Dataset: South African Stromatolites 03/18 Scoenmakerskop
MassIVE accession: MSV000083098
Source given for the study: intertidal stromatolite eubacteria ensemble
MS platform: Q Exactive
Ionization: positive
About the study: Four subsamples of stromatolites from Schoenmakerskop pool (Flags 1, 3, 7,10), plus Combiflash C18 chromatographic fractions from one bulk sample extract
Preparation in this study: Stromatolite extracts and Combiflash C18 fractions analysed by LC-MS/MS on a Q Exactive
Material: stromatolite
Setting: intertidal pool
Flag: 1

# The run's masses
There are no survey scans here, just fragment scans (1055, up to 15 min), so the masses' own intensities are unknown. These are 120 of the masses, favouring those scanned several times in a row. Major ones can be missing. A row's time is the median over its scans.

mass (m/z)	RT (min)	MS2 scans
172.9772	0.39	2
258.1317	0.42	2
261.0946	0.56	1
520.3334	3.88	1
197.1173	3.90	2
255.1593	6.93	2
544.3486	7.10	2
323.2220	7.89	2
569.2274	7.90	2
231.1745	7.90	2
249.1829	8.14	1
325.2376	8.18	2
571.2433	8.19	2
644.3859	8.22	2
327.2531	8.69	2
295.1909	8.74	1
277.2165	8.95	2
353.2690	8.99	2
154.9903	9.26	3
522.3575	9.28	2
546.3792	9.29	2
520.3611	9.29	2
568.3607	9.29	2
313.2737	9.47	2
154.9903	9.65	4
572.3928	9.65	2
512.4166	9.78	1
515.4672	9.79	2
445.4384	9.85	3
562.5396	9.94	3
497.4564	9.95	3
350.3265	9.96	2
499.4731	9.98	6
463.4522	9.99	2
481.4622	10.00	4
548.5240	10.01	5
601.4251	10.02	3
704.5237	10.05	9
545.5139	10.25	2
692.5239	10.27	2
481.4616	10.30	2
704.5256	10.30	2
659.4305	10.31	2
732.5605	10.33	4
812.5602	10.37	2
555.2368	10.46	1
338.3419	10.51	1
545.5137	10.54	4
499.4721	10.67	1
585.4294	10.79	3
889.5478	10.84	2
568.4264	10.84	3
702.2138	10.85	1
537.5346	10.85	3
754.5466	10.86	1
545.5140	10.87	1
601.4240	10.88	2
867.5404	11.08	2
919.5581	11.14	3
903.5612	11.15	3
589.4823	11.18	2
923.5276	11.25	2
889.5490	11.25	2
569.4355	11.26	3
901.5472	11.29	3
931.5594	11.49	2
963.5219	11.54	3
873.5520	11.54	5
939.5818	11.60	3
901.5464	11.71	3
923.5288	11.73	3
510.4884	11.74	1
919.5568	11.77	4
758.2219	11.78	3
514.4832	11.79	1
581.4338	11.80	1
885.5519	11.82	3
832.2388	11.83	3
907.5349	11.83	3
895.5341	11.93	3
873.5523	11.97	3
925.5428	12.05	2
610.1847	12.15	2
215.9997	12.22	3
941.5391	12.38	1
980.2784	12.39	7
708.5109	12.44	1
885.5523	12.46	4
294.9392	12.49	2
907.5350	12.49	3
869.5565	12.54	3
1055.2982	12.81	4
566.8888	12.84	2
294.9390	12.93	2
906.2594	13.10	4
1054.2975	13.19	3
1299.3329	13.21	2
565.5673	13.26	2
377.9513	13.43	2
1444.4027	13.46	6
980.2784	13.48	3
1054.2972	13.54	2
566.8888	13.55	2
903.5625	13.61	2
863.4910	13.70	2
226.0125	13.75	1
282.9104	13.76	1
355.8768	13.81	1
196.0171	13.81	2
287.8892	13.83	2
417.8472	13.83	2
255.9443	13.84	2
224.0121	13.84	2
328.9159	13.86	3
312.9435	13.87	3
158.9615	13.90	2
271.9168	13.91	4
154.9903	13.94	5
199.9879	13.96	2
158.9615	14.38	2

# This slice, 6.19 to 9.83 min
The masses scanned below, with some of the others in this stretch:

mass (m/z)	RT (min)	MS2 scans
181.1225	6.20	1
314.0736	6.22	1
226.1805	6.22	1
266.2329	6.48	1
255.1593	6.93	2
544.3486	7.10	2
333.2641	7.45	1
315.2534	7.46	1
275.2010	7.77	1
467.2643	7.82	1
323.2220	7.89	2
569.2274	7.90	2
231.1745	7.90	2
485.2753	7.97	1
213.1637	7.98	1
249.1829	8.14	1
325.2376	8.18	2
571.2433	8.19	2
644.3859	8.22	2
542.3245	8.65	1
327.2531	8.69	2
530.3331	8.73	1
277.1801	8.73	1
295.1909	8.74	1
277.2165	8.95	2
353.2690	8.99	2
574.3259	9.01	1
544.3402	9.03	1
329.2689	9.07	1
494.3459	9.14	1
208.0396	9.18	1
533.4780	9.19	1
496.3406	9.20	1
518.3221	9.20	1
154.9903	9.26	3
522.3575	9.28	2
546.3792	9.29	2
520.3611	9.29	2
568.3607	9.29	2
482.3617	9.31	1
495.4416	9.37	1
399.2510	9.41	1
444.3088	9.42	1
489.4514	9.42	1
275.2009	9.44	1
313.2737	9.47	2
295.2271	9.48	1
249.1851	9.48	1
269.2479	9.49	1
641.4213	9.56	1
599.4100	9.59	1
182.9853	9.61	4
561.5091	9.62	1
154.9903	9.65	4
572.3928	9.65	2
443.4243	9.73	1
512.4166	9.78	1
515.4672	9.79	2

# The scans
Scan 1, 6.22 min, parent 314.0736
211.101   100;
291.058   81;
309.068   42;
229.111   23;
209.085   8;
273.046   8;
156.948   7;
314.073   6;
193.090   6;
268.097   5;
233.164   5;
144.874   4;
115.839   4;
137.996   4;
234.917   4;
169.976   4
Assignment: Probably not a sample metabolite as such: calcium adduct ion, CaC12H20NO4S+.

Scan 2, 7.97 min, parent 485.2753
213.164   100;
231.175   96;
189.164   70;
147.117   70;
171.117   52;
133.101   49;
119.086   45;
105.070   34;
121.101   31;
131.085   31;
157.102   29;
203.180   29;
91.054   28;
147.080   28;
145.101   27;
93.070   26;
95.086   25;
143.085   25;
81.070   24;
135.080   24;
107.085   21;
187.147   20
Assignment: A weak lead: MGMG 16:4, C25H40O9, [M+H]+.
Peak formulas, by exact mass: m/z 81.070 C6H9+; m/z 91.054 C7H7+; m/z 93.070 C7H9+; m/z 95.086 C7H11+; m/z 105.070 C8H9+; m/z 107.085 C8H11+; m/z 119.086 C9H11+; m/z 121.101 C9H13+; m/z 131.085 C10H11+; m/z 133.101 C10H13+; m/z 135.080 C9H11O+; m/z 143.085 C11H11+; m/z 145.101 C11H13+; m/z 147.080 C10H11O+; m/z 147.117 C11H15+; m/z 157.102 C12H13+; m/z 171.117 C13H15+; m/z 187.147 C14H19+; m/z 189.164 C14H21+; m/z 203.180 C15H23+; m/z 213.164 C16H21+; m/z 231.175 C16H23O+

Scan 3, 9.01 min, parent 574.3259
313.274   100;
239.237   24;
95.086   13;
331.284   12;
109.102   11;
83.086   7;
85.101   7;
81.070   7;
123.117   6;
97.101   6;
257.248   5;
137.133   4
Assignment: A weak lead: SQMG 16:0, C25H48O11S, [M+NH4]+.
Peak formulas, by exact mass: m/z 81.070 C6H9+; m/z 83.086 C6H11+; m/z 85.101 C6H13+; m/z 95.086 C7H11+; m/z 97.101 C7H13+; m/z 109.102 C8H13+; m/z 123.117 C9H15+; m/z 239.237 C16H31O+; m/z 257.248 C16H33O2+; m/z 313.274 C19H37O3+; m/z 331.284 C19H39O4+

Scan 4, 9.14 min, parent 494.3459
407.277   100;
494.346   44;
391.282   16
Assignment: Candidate ion formulas, none certain: C26H49NNaO6+ 0.09. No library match.

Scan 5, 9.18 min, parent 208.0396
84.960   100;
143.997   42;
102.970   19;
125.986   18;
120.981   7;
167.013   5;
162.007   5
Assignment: Probably not a sample metabolite as such: calcium adduct ion, CaC7H10N3O2+.

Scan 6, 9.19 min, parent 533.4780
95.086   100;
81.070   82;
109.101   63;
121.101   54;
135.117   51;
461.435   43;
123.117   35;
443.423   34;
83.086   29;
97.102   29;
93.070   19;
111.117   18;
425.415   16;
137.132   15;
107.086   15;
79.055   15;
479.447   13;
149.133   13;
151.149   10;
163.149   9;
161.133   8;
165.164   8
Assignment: Ion C31H65O6+, likely [M+H]+ of C31H64O6; structure open.
Peak formulas, by exact mass: m/z 79.055 C6H7+; m/z 81.070 C6H9+; m/z 83.086 C6H11+; m/z 93.070 C7H9+; m/z 95.086 C7H11+; m/z 97.102 C7H13+; m/z 107.086 C8H11+; m/z 109.101 C8H13+; m/z 111.117 C8H15+; m/z 121.101 C9H13+; m/z 123.117 C9H15+; m/z 135.117 C10H15+; m/z 137.132 C10H17+; m/z 149.133 C11H17+; m/z 151.149 C11H19+; m/z 161.133 C12H17+; m/z 163.149 C12H19+; m/z 165.164 C12H21+; m/z 461.435 C31H57O2+; m/z 479.447 C31H59O3+

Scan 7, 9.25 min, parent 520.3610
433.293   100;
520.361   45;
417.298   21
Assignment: Tentative composition C28H51NNaO6+. A better scan would help confirm this.
Peak formulas, by exact mass: m/z 417.298 C24H42NaO4+; m/z 433.293 C24H42NaO5+; m/z 520.361 precursor

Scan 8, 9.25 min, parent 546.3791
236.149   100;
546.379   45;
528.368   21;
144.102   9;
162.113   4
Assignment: Level 3: LDGTS 22:6 | C32H51NO6 | [M+H]+.
Peak formulas, by exact mass: m/z 144.102 C7H14NO2+; m/z 236.149 C10H22NO5+; m/z 528.368 C32H50NO5+; m/z 546.379 precursor

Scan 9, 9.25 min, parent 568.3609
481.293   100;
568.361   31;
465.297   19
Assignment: Comes out with scan 8, and the two masses fit one molecule, C32H51NO6, as [M+H]+ there and [M+Na]+ here. Probably LDGTS 22:6, C32H51NO6, as [M+Na]+. This ion alone may not settle the call.
Peak formulas, by exact mass: m/z 465.297 C28H42NaO4+; m/z 481.293 C28H42NaO5+; m/z 568.361 precursor

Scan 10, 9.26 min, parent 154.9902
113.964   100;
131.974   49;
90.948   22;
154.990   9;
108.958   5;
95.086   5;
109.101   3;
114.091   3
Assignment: Probably not a sample metabolite as such: iron adduct ion, FeC4H7N2O+.

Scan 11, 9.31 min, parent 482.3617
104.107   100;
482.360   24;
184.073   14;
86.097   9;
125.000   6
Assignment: Probably LPC O-16:0, C24H52NO6P, as [M+H]+.
Peak formulas, by exact mass: m/z 86.097 C5H12N+; m/z 104.107 C5H14NO+; m/z 125.000 C2H6O4P+; m/z 184.073 C5H15NO4P+; m/z 482.360 precursor

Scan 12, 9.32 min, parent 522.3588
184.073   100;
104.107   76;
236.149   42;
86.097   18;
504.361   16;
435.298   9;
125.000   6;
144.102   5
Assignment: By mass alone: 144.102 C7H14NO2+, 104.107 C5H14NO+, 86.097 C5H12N+. Possible markers: 104.107 (choline). No confident formula. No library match.

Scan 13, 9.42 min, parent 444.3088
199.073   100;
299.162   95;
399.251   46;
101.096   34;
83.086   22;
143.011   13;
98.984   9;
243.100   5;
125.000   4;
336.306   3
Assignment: Ion C20H47NO7P+, likely [M+NH4]+ of C20H43O7P; structure open.
Peak formulas, by exact mass: m/z 83.086 C6H11+; m/z 98.984 H4O4P+; m/z 101.096 C6H13O+; m/z 143.011 C2H8O5P+; m/z 199.073 C6H16O5P+; m/z 243.100 C8H20O6P+; m/z 299.162 C12H28O6P+; m/z 399.251 C18H40O7P+
Ranked candidates for C20H43O7P [M+NH4]+: CCCCCCOCCOP(=O)(OCCOCCCC)OCCOCCCC (in silico) (0.10); something else (0.90)

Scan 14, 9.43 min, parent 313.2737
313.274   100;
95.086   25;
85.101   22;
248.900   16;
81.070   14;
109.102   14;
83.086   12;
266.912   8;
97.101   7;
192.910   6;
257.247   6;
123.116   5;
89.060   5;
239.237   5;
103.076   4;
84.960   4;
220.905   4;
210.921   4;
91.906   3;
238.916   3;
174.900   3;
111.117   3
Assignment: Probably MG 16:0, C19H38O4, as [M+H-H2O]+.
Peak formulas, by exact mass: m/z 81.070 C6H9+; m/z 83.086 C6H11+; m/z 85.101 C6H13+; m/z 95.086 C7H11+; m/z 97.101 C7H13+; m/z 103.076 C5H11O2+; m/z 109.102 C8H13+; m/z 111.117 C8H15+; m/z 123.116 C9H15+; m/z 239.237 C16H31O+; m/z 257.247 C16H33O2+; m/z 313.274 precursor

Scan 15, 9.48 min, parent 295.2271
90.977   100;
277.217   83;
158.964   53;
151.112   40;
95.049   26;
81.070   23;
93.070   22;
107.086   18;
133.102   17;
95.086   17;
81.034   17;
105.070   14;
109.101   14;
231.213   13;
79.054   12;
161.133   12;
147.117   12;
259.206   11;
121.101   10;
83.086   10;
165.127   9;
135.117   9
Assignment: The ion is C18H31O3+.
Peak formulas, by exact mass: m/z 79.054 C6H7+; m/z 81.034 C5H5O+; m/z 81.070 C6H9+; m/z 83.086 C6H11+; m/z 93.070 C7H9+; m/z 95.049 C6H7O+; m/z 95.086 C7H11+; m/z 105.070 C8H9+; m/z 107.086 C8H11+; m/z 109.101 C8H13+; m/z 121.101 C9H13+; m/z 133.102 C10H13+; m/z 135.117 C10H15+; m/z 147.117 C11H15+; m/z 151.112 C10H15O+; m/z 161.133 C12H17+; m/z 165.127 C11H17O+; m/z 259.206 C18H27O+; m/z 277.217 C18H29O2+

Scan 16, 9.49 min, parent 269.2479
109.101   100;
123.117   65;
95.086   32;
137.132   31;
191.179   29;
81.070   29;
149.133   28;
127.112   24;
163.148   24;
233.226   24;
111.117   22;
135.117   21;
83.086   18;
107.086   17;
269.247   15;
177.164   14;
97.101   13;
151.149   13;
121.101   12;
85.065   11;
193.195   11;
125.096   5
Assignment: Ion C17H33O2+, likely [M+H]+ of C17H32O2; structure open.
Peak formulas, by exact mass: m/z 81.070 C6H9+; m/z 83.086 C6H11+; m/z 85.065 C5H9O+; m/z 95.086 C7H11+; m/z 97.101 C7H13+; m/z 107.086 C8H11+; m/z 109.101 C8H13+; m/z 111.117 C8H15+; m/z 121.101 C9H13+; m/z 123.117 C9H15+; m/z 125.096 C8H13O+; m/z 127.112 C8H15O+; m/z 135.117 C10H15+; m/z 137.132 C10H17+; m/z 151.149 C11H19+; m/z 191.179 C14H23+; m/z 193.195 C14H25+; m/z 233.226 C17H29+; m/z 269.247 precursor

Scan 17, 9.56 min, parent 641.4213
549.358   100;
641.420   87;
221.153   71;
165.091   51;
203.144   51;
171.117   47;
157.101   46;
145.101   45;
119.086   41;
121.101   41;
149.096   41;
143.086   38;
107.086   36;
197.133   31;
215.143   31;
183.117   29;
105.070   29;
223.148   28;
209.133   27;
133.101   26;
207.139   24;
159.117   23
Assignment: The ion is C42H57O5+. Likely class: Prenol lipids.
Peak formulas, by exact mass: m/z 105.070 C8H9+; m/z 107.086 C8H11+; m/z 119.086 C9H11+; m/z 121.101 C9H13+; m/z 133.101 C10H13+; m/z 143.086 C11H11+; m/z 145.101 C11H13+; m/z 149.096 C10H13O+; m/z 157.101 C12H13+; m/z 159.117 C12H15+; m/z 165.091 C10H13O2+; m/z 171.117 C13H15+; m/z 183.117 C14H15+; m/z 197.133 C15H17+; m/z 203.144 C14H19O+; m/z 207.139 C13H19O2+; m/z 209.133 C16H17+; m/z 215.143 C15H19O+; m/z 221.153 C14H21O2+; m/z 223.148 C17H19+; m/z 549.358 C35H49O5+; m/z 641.420 precursor
Ranked candidates for C42H58O6 [M+H-H2O]+: Fucoxanthin, CC(=O)OC1CC(C)(C)C(=C=CC(C)=CC=CC(C)=CC=CC=C(C)C=CC=C(C)C(=O)CC23OC2(C)CC(O)CC3(C)C)C(C)(O)C1 (0.23); something else (0.77)

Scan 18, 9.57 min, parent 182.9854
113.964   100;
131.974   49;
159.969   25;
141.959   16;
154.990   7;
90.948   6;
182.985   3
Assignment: Reads as inorganic or metal-containing ion.

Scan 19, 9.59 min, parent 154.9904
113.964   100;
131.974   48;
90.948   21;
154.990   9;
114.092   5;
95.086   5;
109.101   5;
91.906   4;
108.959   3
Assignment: Probably not a sample metabolite as such: iron adduct ion, FeC4H7N2O+.

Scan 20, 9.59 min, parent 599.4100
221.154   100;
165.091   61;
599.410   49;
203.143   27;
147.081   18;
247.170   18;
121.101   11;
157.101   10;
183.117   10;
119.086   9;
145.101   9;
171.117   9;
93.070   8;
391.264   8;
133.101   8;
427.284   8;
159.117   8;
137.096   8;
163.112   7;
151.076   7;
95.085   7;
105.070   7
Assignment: Tentative composition C40H55O4+.
Peak formulas, by exact mass: m/z 93.070 C7H9+; m/z 95.085 C7H11+; m/z 105.070 C8H9+; m/z 119.086 C9H11+; m/z 121.101 C9H13+; m/z 133.101 C10H13+; m/z 137.096 C9H13O+; m/z 145.101 C11H13+; m/z 147.081 C10H11O+; m/z 151.076 C9H11O2+; m/z 157.101 C12H13+; m/z 159.117 C12H15+; m/z 163.112 C11H15O+; m/z 165.091 C10H13O2+; m/z 171.117 C13H15+; m/z 183.117 C14H15+; m/z 203.143 C14H19O+; m/z 221.154 C14H21O2+; m/z 247.170 C16H23O2+; m/z 391.264 C27H35O2+; m/z 427.284 C27H39O4+; m/z 599.410 precursor

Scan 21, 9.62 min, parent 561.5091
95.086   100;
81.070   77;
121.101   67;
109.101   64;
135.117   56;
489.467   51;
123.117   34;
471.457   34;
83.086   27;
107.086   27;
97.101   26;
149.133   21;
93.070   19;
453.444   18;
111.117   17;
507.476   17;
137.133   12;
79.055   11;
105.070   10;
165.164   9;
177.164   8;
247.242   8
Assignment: Candidate ion formulas, none certain: C33H69O6+ 0.78. Top candidate: [M+H]+ of C33H68O6. If C33H69O6+: assigned product ions: 489.467 C33H61O2+, 471.457 C33H59O+, 247.242 C18H31+, 177.164 C13H21+, 165.164 C12H21+, 149.133 C11H17+, 137.133 C10H17+, 135.117 C10H15+, 123.117 C9H15+, 121.101 C9H13+, 111.117 C8H15+, 109.101 C8H13+, 107.086 C8H11+, 105.070 C8H9+, 97.101 C7H13+, 95.086 C7H11+, 93.070 C7H9+, 83.086 C6H11+, 81.070 C6H9+, 79.055 C6H7+. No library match.

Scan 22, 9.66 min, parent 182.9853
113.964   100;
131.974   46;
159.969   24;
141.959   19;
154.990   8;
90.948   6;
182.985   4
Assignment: Reads as inorganic or metal-containing ion.

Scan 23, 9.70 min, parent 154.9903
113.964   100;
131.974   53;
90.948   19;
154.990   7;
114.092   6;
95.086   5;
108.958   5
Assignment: Reads as inorganic or metal-containing ion.

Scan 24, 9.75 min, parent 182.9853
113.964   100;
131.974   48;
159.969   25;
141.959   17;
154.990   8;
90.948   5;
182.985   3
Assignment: Reads as inorganic or metal-containing ion.

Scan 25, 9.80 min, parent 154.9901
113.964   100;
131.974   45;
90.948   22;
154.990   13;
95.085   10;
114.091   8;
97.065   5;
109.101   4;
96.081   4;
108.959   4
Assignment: Probably not a sample metabolite as such: iron adduct ion, FeC4H7N2O+.

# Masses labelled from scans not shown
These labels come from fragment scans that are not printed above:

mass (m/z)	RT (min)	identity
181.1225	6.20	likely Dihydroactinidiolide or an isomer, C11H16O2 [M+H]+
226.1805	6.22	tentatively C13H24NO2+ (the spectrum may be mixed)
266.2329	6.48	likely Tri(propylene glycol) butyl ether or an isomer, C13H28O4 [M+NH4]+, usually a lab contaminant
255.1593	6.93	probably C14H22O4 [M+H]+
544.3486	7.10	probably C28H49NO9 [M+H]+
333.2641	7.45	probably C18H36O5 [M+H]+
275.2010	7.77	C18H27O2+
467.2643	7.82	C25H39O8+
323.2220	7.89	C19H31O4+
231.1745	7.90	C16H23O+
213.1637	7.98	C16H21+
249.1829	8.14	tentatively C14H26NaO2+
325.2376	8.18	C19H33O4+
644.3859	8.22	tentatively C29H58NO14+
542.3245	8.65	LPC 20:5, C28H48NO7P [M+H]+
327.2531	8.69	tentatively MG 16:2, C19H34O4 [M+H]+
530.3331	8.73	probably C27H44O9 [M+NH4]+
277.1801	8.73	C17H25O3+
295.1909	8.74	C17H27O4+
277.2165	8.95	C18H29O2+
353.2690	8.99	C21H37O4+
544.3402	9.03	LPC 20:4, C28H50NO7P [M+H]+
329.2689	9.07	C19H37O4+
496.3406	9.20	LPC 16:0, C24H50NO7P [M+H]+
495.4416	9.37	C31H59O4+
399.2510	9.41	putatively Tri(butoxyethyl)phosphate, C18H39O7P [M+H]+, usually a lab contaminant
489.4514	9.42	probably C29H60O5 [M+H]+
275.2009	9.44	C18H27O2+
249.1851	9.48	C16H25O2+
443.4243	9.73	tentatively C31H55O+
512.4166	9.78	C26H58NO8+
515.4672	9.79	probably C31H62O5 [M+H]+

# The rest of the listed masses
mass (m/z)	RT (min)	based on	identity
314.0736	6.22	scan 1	probably a calcium adduct ion
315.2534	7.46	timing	probably [M+H-H2O]+ of the molecule that gives 333.2641 (C18H36O5)
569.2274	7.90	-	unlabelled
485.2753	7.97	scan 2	tentatively MGMG 16:4, C25H40O9 [M+H]+
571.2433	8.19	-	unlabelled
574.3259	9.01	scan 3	tentatively SQMG 16:0, C25H48O11S [M+NH4]+
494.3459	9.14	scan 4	unlabelled
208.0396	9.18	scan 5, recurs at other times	probably a calcium adduct ion (perhaps background, or a peak's tail)
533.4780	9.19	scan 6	probably C31H64O6 [M+H]+
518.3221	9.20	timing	probably [M+Na]+ of the molecule that gives 496.3406 (LPC 16:0)
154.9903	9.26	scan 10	probably an iron adduct ion
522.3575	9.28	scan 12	unlabelled
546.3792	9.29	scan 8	LDGTS 22:6, C32H51NO6 [M+H]+
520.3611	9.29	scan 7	tentatively C28H51NNaO6+
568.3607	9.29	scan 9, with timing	probably [M+Na]+ of the molecule that gives 546.3792 (LDGTS 22:6)
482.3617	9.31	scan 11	likely LPC O-16:0, C24H52NO6P [M+H]+
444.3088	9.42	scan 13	probably C20H43O7P [M+NH4]+
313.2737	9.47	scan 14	likely MG 16:0, C19H38O4 [M+H-H2O]+
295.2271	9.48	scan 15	C18H31O3+
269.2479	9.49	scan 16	probably C17H32O2 [M+H]+
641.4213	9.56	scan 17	C42H57O5+
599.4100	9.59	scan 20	tentatively C40H55O4+
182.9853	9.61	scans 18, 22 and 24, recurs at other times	probably an inorganic or metal-containing ion (perhaps background, or a peak's tail)
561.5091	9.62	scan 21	unlabelled
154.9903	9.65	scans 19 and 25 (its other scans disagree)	probably an iron adduct ion
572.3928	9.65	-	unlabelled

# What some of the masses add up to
- At 7.45 min, 2 masses probably come from one molecule, C18H36O5: 333.2641 [M+H]+ and 315.2534 [M+H-H2O]+.
- At 9.20 min, 2 masses probably come from one molecule, LPC 16:0 (C24H50NO7P): 496.3406 [M+H]+ and 518.3221 [M+Na]+.
- At 9.29 min, 2 masses probably come from one molecule, LDGTS 22:6 (C32H51NO6): 546.3792 [M+H]+ and 568.3607 [M+Na]+.